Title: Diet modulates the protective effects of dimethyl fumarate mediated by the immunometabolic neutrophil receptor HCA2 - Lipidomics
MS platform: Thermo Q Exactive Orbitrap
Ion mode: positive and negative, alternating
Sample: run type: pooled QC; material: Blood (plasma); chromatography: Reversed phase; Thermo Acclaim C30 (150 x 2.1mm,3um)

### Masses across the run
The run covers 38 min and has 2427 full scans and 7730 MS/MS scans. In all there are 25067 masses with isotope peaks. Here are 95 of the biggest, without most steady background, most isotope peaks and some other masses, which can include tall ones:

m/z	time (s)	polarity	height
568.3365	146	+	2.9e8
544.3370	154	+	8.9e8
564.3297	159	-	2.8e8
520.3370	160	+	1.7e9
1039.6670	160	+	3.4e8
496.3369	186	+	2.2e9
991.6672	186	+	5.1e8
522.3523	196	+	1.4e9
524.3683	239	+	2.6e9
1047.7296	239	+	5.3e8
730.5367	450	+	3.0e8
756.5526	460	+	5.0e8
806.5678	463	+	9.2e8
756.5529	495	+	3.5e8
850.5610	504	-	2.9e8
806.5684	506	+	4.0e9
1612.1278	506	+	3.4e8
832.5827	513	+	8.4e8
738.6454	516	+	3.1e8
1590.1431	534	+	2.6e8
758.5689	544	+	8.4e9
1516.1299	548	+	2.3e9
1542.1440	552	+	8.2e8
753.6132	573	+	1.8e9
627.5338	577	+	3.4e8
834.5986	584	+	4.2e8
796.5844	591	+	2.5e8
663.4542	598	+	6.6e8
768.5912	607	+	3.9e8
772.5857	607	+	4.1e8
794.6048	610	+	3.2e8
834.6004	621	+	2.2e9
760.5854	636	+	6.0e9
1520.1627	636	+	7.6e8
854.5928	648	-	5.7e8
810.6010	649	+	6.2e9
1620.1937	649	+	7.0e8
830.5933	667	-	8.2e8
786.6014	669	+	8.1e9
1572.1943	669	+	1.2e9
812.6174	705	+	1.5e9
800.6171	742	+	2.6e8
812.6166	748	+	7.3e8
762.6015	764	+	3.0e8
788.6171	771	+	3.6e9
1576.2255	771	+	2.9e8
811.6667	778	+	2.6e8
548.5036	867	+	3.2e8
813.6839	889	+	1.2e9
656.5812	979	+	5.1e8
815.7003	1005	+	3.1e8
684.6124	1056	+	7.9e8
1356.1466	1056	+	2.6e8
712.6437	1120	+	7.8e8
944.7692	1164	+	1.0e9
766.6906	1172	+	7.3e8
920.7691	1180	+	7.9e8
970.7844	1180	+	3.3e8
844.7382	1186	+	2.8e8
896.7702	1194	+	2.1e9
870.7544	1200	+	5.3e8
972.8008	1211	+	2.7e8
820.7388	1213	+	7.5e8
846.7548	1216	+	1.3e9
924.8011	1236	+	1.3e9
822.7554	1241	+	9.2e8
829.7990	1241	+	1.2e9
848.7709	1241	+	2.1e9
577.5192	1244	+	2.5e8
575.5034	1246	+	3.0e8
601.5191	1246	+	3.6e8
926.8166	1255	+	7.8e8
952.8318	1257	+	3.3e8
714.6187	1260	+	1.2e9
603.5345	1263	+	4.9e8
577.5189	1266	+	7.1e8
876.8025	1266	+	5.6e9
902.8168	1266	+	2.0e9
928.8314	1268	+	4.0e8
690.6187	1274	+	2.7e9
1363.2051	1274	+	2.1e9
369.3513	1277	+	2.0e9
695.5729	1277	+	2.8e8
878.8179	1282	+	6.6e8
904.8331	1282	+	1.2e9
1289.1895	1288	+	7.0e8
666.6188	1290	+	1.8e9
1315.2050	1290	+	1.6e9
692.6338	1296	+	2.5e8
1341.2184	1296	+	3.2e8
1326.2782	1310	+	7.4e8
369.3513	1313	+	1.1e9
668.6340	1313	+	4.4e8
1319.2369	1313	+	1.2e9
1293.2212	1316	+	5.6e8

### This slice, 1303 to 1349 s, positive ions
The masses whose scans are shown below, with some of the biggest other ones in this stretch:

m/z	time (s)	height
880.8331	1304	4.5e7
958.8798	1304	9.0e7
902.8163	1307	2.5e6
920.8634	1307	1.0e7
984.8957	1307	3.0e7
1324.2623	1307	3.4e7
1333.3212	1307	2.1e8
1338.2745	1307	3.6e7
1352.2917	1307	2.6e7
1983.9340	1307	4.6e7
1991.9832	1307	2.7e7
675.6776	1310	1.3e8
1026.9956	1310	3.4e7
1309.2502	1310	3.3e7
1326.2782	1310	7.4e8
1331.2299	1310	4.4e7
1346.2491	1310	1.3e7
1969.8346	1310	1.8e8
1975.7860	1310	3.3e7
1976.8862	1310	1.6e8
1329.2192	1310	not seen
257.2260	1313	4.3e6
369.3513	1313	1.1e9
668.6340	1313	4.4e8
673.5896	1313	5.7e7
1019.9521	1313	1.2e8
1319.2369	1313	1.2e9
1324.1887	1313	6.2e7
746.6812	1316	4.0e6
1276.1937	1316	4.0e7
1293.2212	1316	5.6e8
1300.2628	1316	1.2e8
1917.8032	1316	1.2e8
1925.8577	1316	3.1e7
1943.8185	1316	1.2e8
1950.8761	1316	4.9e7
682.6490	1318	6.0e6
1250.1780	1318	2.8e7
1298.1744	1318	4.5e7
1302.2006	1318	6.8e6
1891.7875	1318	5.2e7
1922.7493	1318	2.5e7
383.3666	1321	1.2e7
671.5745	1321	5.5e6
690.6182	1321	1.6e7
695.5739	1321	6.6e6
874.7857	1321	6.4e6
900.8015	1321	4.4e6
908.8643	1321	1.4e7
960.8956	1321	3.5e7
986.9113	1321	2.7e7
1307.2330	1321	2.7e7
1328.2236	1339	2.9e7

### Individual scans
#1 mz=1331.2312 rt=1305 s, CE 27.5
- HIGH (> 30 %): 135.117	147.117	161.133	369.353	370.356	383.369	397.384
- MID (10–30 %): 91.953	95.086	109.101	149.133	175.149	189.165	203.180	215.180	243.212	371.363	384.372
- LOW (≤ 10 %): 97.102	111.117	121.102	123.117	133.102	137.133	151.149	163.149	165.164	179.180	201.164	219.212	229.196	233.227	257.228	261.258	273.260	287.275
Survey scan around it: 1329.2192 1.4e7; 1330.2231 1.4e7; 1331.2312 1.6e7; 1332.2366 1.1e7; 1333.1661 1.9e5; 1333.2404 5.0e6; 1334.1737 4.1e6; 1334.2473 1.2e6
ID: Fragments with one fitting formula: 165.164 C12H21+, 163.149 C12H19+, 161.133 C12H17+, 151.149 C11H19+, 149.133 C11H17+, 147.117 C11H15+, 137.133 C10H17+, 135.117 C10H15+, 133.102 C10H13+, 123.117 C9H15+, 121.102 C9H13+, 111.117 C8H15+, 109.101 C8H13+, 97.102 C7H13+, 95.086 C7H11+.

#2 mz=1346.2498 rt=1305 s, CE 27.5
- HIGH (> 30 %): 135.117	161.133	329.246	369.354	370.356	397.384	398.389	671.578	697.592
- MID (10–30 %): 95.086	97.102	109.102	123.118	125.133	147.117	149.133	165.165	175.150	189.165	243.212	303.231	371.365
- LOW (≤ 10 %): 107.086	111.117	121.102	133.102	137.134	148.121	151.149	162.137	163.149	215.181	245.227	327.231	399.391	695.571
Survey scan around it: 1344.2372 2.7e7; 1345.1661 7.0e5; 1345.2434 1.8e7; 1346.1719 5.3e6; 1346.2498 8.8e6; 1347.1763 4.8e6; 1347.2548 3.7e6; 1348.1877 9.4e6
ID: Fragments with one fitting formula: 165.165 C12H21+, 163.149 C12H19+, 161.133 C12H17+, 151.149 C11H19+, 149.133 C11H17+, 147.117 C11H15+, 137.134 C10H17+, 135.117 C10H15+, 133.102 C10H13+, 125.133 C9H17+, 123.118 C9H15+, 121.102 C9H13+, 111.117 C8H15+, 109.102 C8H13+, 107.086 C8H11+, 97.102 C7H13+, 95.086 C7H11+.

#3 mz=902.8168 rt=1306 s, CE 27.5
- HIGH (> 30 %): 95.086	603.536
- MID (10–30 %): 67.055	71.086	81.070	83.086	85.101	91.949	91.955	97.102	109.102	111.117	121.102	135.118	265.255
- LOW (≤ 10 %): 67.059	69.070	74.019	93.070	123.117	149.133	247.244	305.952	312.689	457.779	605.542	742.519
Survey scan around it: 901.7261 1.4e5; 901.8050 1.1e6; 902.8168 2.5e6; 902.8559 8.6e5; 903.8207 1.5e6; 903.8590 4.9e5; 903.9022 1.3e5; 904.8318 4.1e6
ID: Composition C55H109NNaO6+; not identified further. Another ion of the same compound would help confirm this.
Fragment ions: 603.536: C37H72NaO4+; 265.255: C18H33O+; 247.244: C18H31+; 149.133: C11H17+; 135.118: C10H15+; 123.117: C9H15+; 121.102: C9H13+; 111.117: C8H15+; 109.102: C8H13+; 97.102: C7H13+; 95.086: C7H11+; 93.070: C7H9+; 85.101: C6H13+; 83.086: C6H11+; 81.070: C6H9+; 71.086: C5H11+; 69.070: C5H9+; 67.055: C5H7+

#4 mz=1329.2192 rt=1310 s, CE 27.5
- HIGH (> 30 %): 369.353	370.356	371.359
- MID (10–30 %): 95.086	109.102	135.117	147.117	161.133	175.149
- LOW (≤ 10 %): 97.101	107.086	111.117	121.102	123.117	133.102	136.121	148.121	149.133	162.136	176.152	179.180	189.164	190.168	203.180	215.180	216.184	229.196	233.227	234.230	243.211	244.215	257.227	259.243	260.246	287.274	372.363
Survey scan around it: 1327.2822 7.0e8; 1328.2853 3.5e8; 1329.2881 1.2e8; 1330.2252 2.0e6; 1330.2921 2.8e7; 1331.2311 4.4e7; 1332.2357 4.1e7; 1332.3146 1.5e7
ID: Fragments with one fitting formula: 161.133 C12H17+, 149.133 C11H17+, 147.117 C11H15+, 135.117 C10H15+, 133.102 C10H13+, 123.117 C9H15+, 121.102 C9H13+, 111.117 C8H15+, 109.102 C8H13+, 97.101 C7H13+, 95.086 C7H11+.

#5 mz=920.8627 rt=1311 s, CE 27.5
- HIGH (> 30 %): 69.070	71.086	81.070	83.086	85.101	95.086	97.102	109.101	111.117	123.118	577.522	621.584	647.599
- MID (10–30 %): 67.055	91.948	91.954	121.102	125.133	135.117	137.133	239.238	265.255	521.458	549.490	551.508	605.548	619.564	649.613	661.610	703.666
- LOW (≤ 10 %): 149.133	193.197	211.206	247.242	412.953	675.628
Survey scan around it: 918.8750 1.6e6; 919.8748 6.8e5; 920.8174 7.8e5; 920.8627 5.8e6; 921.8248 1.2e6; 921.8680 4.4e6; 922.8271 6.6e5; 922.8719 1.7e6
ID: [M+NH4]+ of TG 55:1, C58H110O6 (rule-based lipid annotation).
Fragment ions: 703.666: C46H87O4+; 675.628: C44H83O4+; 649.613: C42H81O4+; 647.599: C42H79O4+; 621.584: C40H77O4+; 619.564: C40H75O4+; 605.548: C39H73O4+; 577.522: C37H69O4+; 551.508: C35H67O4+; 549.490: C35H65O4+; 521.458: C33H61O4+; 265.255: C18H33O+; 247.242: C18H31+; 239.238: C16H31O+; 211.206: C14H27O+; 193.197: C14H25+; 149.133: C11H17+; 137.133: C10H17+; 135.117: C10H15+; 125.133: C9H17+; 123.118: C9H15+; 121.102: C9H13+; 111.117: C8H15+; 109.101: C8H13+; 97.102: C7H13+; 95.086: C7H11+; 85.101: C6H13+; 83.086: C6H11+; 81.070: C6H9+; 71.086: C5H11+; 69.070: C5H9+; 67.055: C5H7+

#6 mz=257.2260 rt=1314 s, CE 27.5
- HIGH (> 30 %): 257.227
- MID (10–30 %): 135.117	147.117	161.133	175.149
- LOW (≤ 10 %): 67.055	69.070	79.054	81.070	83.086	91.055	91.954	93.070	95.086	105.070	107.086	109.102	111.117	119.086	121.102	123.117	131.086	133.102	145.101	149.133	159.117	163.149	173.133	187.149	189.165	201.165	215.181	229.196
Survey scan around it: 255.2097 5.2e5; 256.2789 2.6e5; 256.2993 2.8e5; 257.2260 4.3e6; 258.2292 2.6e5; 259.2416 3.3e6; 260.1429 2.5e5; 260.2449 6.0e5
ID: Composition C19H29+; not identified further. Class: Steroids and steroid derivatives.
Fragment ions: 257.227: precursor; 229.196: C17H25+; 215.181: C16H23+; 201.165: C15H21+; 189.165: C14H21+; 187.149: C14H19+; 175.149: C13H19+; 173.133: C13H17+; 163.149: C12H19+; 161.133: C12H17+; 159.117: C12H15+; 149.133: C11H17+; 147.117: C11H15+; 145.101: C11H13+; 135.117: C10H15+; 133.102: C10H13+; 123.117: C9H15+; 121.102: C9H13+; 119.086: C9H11+; 109.102: C8H13+; 107.086: C8H11+; 105.070: C8H9+; 95.086: C7H11+; 93.070: C7H9+; 91.055: C7H7+; 83.086: C6H11+; 81.070: C6H9+; 69.070: C5H9+; 67.055: C5H7+
Chance of each structure: Androstane-3,17-diol, CC12CCC3C(CCC4CC(O)CCC43C)C1CCC2O as [M+H-2H2O]+ 0.17; CC12CCCC1C1CC=C3CC(O)CCC3(C)C1CC2 as [M+H-H2O]+ 0.09; CC12CCCC=C1CCC1C2CCC2(C)C(O)CCC12 as [M+H-H2O]+ 0.09; none of these 0.65

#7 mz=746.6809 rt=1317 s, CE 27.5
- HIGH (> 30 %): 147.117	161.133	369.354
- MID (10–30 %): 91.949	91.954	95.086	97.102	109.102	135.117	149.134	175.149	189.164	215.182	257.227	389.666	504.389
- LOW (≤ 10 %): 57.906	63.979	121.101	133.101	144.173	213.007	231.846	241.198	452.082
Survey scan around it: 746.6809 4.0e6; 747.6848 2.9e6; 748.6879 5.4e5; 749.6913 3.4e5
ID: Lipid: CE 24:4 (C51H84O2, [M+NH4]+).
Fragment ions: 369.354: C27H45+; 257.227: C19H29+; 189.164: C14H21+; 175.149: C13H19+; 161.133: C12H17+; 149.134: C11H17+; 147.117: C11H15+; 135.117: C10H15+; 133.101: C10H13+; 121.101: C9H13+; 109.102: C8H13+; 97.102: C7H13+; 95.086: C7H11+

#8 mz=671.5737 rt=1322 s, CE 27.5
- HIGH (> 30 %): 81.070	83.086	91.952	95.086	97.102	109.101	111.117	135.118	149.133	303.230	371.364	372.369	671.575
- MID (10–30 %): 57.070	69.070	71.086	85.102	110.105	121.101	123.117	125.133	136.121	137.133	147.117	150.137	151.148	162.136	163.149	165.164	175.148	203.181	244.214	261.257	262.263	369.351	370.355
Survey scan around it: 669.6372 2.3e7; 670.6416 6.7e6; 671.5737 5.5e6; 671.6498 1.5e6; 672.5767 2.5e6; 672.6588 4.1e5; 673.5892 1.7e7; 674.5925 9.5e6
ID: Lipid CE 18:2 (C45H76O2, [M+Na]+); chains and positions are not fixed. Another ion of the same compound would help confirm this.
Fragment ions: 671.575: precursor; 303.230: C18H32NaO2+; 203.181: C15H23+; 175.148: C13H19+; 165.164: C12H21+; 163.149: C12H19+; 151.148: C11H19+; 149.133: C11H17+; 147.117: C11H15+; 137.133: C10H17+; 135.118: C10H15+; 125.133: C9H17+; 123.117: C9H15+; 121.101: C9H13+; 111.117: C8H15+; 109.101: C8H13+; 97.102: C7H13+; 95.086: C7H11+; 85.102: C6H13+; 83.086: C6H11+; 81.070: C6H9+; 71.086: C5H11+; 69.070: C5H9+; 57.070: C4H9+

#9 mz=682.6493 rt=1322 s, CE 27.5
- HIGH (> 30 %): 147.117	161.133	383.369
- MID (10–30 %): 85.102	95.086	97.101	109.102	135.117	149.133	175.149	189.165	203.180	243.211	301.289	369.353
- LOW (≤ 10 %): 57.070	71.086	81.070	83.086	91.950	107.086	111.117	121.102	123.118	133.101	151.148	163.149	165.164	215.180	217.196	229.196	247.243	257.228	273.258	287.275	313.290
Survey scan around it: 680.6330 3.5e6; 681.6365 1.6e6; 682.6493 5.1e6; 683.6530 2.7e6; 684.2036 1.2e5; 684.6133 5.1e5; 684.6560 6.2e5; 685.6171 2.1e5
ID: SE 28:1/18:1, CCCCCCCCC=CCCCCCCCC(=O)OC1CCC2(C)C(=CCC3C2CCC2(C)C(C(C)CCC(C)C(C)C)CCC32)C1 or a close isomer (C46H80O2, [M+NH4]+). Class: Steroids and steroid derivatives.
Fragment ions: 383.369: C28H47+; 369.353: C27H45+; 313.290: C23H37+; 301.289: C22H37+; 287.275: C21H35+; 273.258: C20H33+; 257.228: C19H29+; 247.243: C18H31+; 243.211: C18H27+; 229.196: C17H25+; 217.196: C16H25+; 215.180: C16H23+; 203.180: C15H23+; 189.165: C14H21+; 175.149: C13H19+; 165.164: C12H21+; 163.149: C12H19+; 161.133: C12H17+; 151.148: C11H19+; 149.133: C11H17+; 147.117: C11H15+; 135.117: C10H15+; 133.101: C10H13+; 123.118: C9H15+; 121.102: C9H13+; 111.117: C8H15+; 109.102: C8H13+; 107.086: C8H11+; 97.101: C7H13+; 95.086: C7H11+; 85.102: C6H13+; 83.086: C6H11+; 81.070: C6H9+; 71.086: C5H11+; 57.070: C4H9+
Chance of each structure for C46H80O2 [M+NH4]+: SE 28:1/18:1, CCCCCCCCC=CCCCCCCCC(=O)OC1CCC2(C)C(=CCC3C2CCC2(C)C(C(C)CCC(C)C(C)C)CCC32)C1 0.12; CCCCCCCCCC=CCCCCCC(=O)OC1CCC2(C)C(=CCC3C2CCC2(C)C(C(C)CCC(CC)C(C)C)CCC32)C1 0.04; none of these 0.84

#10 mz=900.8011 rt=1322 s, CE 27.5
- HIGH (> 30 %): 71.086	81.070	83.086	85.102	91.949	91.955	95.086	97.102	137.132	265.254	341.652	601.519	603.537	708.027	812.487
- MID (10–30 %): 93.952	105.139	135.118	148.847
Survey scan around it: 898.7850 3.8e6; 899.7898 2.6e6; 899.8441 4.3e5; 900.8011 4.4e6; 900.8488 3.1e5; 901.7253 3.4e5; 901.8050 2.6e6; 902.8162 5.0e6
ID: [M+NH4]+ of TG 54:4, C57H102O6 (rule-based lipid annotation). Only the total of carbons and double bonds is known.
Fragment ions: 603.537: C39H71O4+; 601.519: C39H69O4+; 265.254: C18H33O+; 137.132: C10H17+; 135.118: C10H15+; 97.102: C7H13+; 95.086: C7H11+; 85.102: C6H13+; 83.086: C6H11+; 81.070: C6H9+; 71.086: C5H11+

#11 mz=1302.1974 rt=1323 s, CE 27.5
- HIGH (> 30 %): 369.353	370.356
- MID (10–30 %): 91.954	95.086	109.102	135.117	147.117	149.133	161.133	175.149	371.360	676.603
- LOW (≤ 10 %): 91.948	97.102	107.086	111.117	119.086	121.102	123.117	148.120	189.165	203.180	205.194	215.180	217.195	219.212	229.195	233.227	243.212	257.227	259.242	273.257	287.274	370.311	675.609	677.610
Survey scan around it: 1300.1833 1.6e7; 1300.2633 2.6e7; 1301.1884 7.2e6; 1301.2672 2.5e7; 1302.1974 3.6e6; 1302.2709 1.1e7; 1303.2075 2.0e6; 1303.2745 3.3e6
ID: Tentative composition C90H157O4+. The spectrum may be mixed.
Fragment ions: 369.353: C27H45+; 287.274: C21H35+; 273.257: C20H33+; 259.242: C19H31+; 257.227: C19H29+; 243.212: C18H27+; 233.227: C17H29+; 229.195: C17H25+; 219.212: C16H27+; 215.180: C16H23+; 205.194: C15H25+; 203.180: C15H23+; 189.165: C14H21+; 175.149: C13H19+; 161.133: C12H17+; 149.133: C11H17+; 147.117: C11H15+; 135.117: C10H15+; 123.117: C9H15+; 121.102: C9H13+; 119.086: C9H11+; 111.117: C8H15+; 109.102: C8H13+; 97.102: C7H13+; 95.086: C7H11+

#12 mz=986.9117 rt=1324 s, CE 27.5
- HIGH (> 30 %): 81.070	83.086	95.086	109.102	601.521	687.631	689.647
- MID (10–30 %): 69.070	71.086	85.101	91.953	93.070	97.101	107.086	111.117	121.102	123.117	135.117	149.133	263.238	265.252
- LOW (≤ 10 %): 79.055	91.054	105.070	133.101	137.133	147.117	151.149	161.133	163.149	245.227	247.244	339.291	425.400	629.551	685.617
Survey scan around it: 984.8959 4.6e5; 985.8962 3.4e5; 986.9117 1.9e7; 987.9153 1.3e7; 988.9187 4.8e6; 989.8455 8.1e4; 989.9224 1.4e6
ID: Level 3: TG 60:3 | C63H116O6 | [M+NH4]+.
Fragment ions: 689.647: C45H85O4+; 687.631: C45H83O4+; 685.617: C45H81O4+; 629.551: C41H73O4+; 601.521: C39H69O4+; 425.400: C27H53O3+; 339.291: C21H39O3+; 265.252: C18H33O+; 263.238: C18H31O+; 247.244: C18H31+; 245.227: C18H29+; 163.149: C12H19+; 161.133: C12H17+; 151.149: C11H19+; 149.133: C11H17+; 147.117: C11H15+; 137.133: C10H17+; 135.117: C10H15+; 133.101: C10H13+; 123.117: C9H15+; 121.102: C9H13+; 111.117: C8H15+; 109.102: C8H13+; 107.086: C8H11+; 105.070: C8H9+; 97.101: C7H13+; 95.086: C7H11+; 93.070: C7H9+; 91.054: C7H7+; 85.101: C6H13+; 83.086: C6H11+; 81.070: C6H9+; 79.055: C6H7+; 71.086: C5H11+; 69.070: C5H9+

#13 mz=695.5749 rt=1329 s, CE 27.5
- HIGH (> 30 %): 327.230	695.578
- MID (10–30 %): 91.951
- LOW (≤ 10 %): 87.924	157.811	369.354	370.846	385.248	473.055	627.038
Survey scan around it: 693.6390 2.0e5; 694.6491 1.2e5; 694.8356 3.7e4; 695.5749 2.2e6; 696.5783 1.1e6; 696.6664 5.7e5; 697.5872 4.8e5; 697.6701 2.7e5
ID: Likely the lipid CE 20:4 (C47H76O2, [M+Na]+). This scan alone may not settle the call.
Fragment ions: 695.578: precursor; 369.354: C27H45+; 327.230: C20H32NaO2+

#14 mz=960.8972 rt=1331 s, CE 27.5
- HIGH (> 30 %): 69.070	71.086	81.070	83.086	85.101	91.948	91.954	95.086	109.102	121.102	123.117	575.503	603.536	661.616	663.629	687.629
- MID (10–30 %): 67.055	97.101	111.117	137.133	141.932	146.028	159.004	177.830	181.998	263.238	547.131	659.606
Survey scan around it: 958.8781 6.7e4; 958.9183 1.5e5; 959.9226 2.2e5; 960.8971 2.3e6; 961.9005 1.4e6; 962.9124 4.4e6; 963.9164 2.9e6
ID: Composition C61H118NO6+; not identified further. Class: Glycerolipids.
Fragment ions: 687.629: C45H83O4+; 663.629: C43H83O4+; 661.616: C43H81O4+; 603.536: C39H71O4+; 575.503: C37H67O4+; 263.238: C18H31O+; 137.133: C10H17+; 123.117: C9H15+; 121.102: C9H13+; 111.117: C8H15+; 109.102: C8H13+; 97.101: C7H13+; 95.086: C7H11+; 85.101: C6H13+; 83.086: C6H11+; 81.070: C6H9+; 71.086: C5H11+; 69.070: C5H9+; 67.055: C5H7+

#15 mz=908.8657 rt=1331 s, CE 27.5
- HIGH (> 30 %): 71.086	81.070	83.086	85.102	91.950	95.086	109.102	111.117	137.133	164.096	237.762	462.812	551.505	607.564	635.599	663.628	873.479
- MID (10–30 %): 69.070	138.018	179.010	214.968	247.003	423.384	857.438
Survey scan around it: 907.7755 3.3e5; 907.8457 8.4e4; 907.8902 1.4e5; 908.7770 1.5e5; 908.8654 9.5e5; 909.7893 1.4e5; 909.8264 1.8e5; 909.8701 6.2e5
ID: Composition C57H114NO6+; not identified further. Class: Glycerolipids.
Fragment ions: 663.628: C43H83O4+; 635.599: C41H79O4+; 607.564: C39H75O4+; 551.505: C35H67O4+; 423.384: C27H51O3+; 137.133: C10H17+; 111.117: C8H15+; 109.102: C8H13+; 95.086: C7H11+; 85.102: C6H13+; 83.086: C6H11+; 81.070: C6H9+; 71.086: C5H11+; 69.070: C5H9+

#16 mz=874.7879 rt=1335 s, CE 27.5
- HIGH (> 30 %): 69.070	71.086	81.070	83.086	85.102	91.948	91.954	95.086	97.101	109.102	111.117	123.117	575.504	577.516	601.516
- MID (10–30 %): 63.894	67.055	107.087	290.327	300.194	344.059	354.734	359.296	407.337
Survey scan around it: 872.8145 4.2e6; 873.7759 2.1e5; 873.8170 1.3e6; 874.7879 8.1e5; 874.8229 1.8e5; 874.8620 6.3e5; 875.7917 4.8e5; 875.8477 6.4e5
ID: C55H104NO6+; most likely C55H100O6 as [M+NH4]+. No structure assigned. Class: Glycerolipids.
Fragment ions: 601.516: C39H69O4+; 577.516: C37H69O4+; 575.504: C37H67O4+; 407.337: C22H47O6+; 359.296: C24H39O2+; 123.117: C9H15+; 111.117: C8H15+; 109.102: C8H13+; 107.087: C8H11+; 97.101: C7H13+; 95.086: C7H11+; 85.102: C6H13+; 83.086: C6H11+; 81.070: C6H9+; 71.086: C5H11+; 69.070: C5H9+; 67.055: C5H7+

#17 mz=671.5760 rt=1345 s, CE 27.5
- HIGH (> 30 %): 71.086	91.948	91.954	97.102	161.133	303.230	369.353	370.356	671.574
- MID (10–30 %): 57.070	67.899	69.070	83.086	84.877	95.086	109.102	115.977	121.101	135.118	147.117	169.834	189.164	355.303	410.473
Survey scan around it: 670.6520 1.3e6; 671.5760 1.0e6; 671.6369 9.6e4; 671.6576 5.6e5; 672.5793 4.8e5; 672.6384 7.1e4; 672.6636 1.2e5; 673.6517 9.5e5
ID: Tentatively the lipid CE 18:2 (C45H76O2, [M+Na]+). Another ion of the same compound would help confirm this.
Fragment ions: 671.574: precursor; 355.303: C25H39O+; 303.230: C18H32NaO2+; 189.164: C14H21+; 161.133: C12H17+; 147.117: C11H15+; 135.118: C10H15+; 121.101: C9H13+; 109.102: C8H13+; 97.102: C7H13+; 95.086: C7H11+; 83.086: C6H11+; 71.086: C5H11+; 69.070: C5H9+; 57.070: C4H9+

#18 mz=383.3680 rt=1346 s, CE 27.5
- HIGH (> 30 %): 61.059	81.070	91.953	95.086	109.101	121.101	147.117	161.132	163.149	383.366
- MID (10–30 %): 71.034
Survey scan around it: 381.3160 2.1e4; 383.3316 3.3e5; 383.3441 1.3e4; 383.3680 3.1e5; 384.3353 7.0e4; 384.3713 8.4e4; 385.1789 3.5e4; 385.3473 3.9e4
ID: Composition C28H47+; not identified further. Class: Steroids and steroid derivatives. This scan alone may not settle the call. The spectrum may be mixed.
Fragment ions: 383.366: precursor; 163.149: C12H19+; 161.132: C12H17+; 147.117: C11H15+; 121.101: C9H13+; 109.101: C8H13+; 95.086: C7H11+; 81.070: C6H9+
Chance of each structure: Campesterol, CC(C)C(C)CCC(C)C1CCC2C3CC=C4CC(O)CCC4(C)C3CCC12C as [M+H-H2O]+ 0.10; 6alpha-hydroxycampestanol, CC(C)C(C)CCC(C)C1CCC2C3CC(O)C4CC(O)CCC4(C)C3CCC12C as [M+H-2H2O]+ 0.05; none of these 0.85

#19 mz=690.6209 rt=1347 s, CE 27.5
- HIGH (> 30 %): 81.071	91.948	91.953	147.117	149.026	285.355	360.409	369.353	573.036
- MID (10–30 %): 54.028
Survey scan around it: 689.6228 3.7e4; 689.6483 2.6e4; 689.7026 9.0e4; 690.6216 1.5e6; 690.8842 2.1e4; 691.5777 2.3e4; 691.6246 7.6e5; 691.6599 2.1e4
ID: This mass peaks at the same time as that of scan 13, and the two masses fit one molecule, C47H76O2, as [M+Na]+ there and [M+NH4]+ here. That would make the ion C47H80NO2+.

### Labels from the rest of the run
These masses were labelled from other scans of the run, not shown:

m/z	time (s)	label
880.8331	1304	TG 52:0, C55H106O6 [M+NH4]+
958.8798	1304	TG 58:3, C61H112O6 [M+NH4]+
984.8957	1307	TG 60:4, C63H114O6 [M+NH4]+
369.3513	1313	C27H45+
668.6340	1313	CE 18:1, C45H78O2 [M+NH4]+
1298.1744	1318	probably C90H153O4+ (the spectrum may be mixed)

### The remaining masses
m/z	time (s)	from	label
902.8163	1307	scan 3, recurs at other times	probably C55H109NNaO6+ (perhaps background, or a peak's tail)
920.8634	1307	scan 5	TG 55:1, C58H110O6 [M+NH4]+
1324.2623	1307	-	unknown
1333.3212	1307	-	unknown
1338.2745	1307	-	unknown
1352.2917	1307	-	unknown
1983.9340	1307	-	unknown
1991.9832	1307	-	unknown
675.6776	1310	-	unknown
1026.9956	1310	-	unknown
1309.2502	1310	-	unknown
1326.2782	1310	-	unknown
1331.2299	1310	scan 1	unknown
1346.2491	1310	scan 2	unknown
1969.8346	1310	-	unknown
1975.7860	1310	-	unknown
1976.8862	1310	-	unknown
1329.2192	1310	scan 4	unknown
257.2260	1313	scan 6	C19H29+
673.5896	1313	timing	probably [M+Na]+ of the molecule that gives 668.6340 (CE 18:1)
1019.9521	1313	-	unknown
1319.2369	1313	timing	probably [2M+NH4]+ of the molecule that gives 668.6340 (CE 18:1)
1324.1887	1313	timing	probably [2M+Na]+ of the molecule that gives 668.6340 (CE 18:1)
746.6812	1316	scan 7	CE 24:4, C51H84O2 [M+NH4]+
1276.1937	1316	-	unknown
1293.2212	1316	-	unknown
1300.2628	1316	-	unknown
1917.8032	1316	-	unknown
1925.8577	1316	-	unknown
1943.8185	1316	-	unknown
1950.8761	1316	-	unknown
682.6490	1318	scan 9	SE 28:1/18:1 or an isomer, C46H80O2 [M+NH4]+
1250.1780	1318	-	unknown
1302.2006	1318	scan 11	tentatively C90H157O4+ (the spectrum may be mixed)
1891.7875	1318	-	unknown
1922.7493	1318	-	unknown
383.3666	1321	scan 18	probably C28H47+ (the spectrum may be mixed)
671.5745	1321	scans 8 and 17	likely CE 18:2, C45H76O2 [M+Na]+
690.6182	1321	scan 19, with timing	probably [M+NH4]+ of the molecule that gives 695.5739 (likely CE 20:4)
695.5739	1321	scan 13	likely CE 20:4, C47H76O2 [M+Na]+
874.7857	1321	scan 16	probably C55H100O6 [M+NH4]+
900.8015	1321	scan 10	TG 54:4, C57H102O6 [M+NH4]+
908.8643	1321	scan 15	C57H114NO6+
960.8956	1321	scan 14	C61H118NO6+
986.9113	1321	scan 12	TG 60:3, C63H116O6 [M+NH4]+
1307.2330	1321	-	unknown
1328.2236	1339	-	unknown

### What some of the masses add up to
- At 1313 s, 4 masses probably come from one molecule, CE 18:1 (C45H78O2): 668.6340 [M+NH4]+, 673.5896 [M+Na]+, 1324.1887 [2M+Na]+ and 1319.2369 [2M+NH4]+.
- At 1321 s, 2 masses probably come from one molecule, likely CE 20:4 (C47H76O2): 695.5739 [M+Na]+ and 690.6182 [M+NH4]+.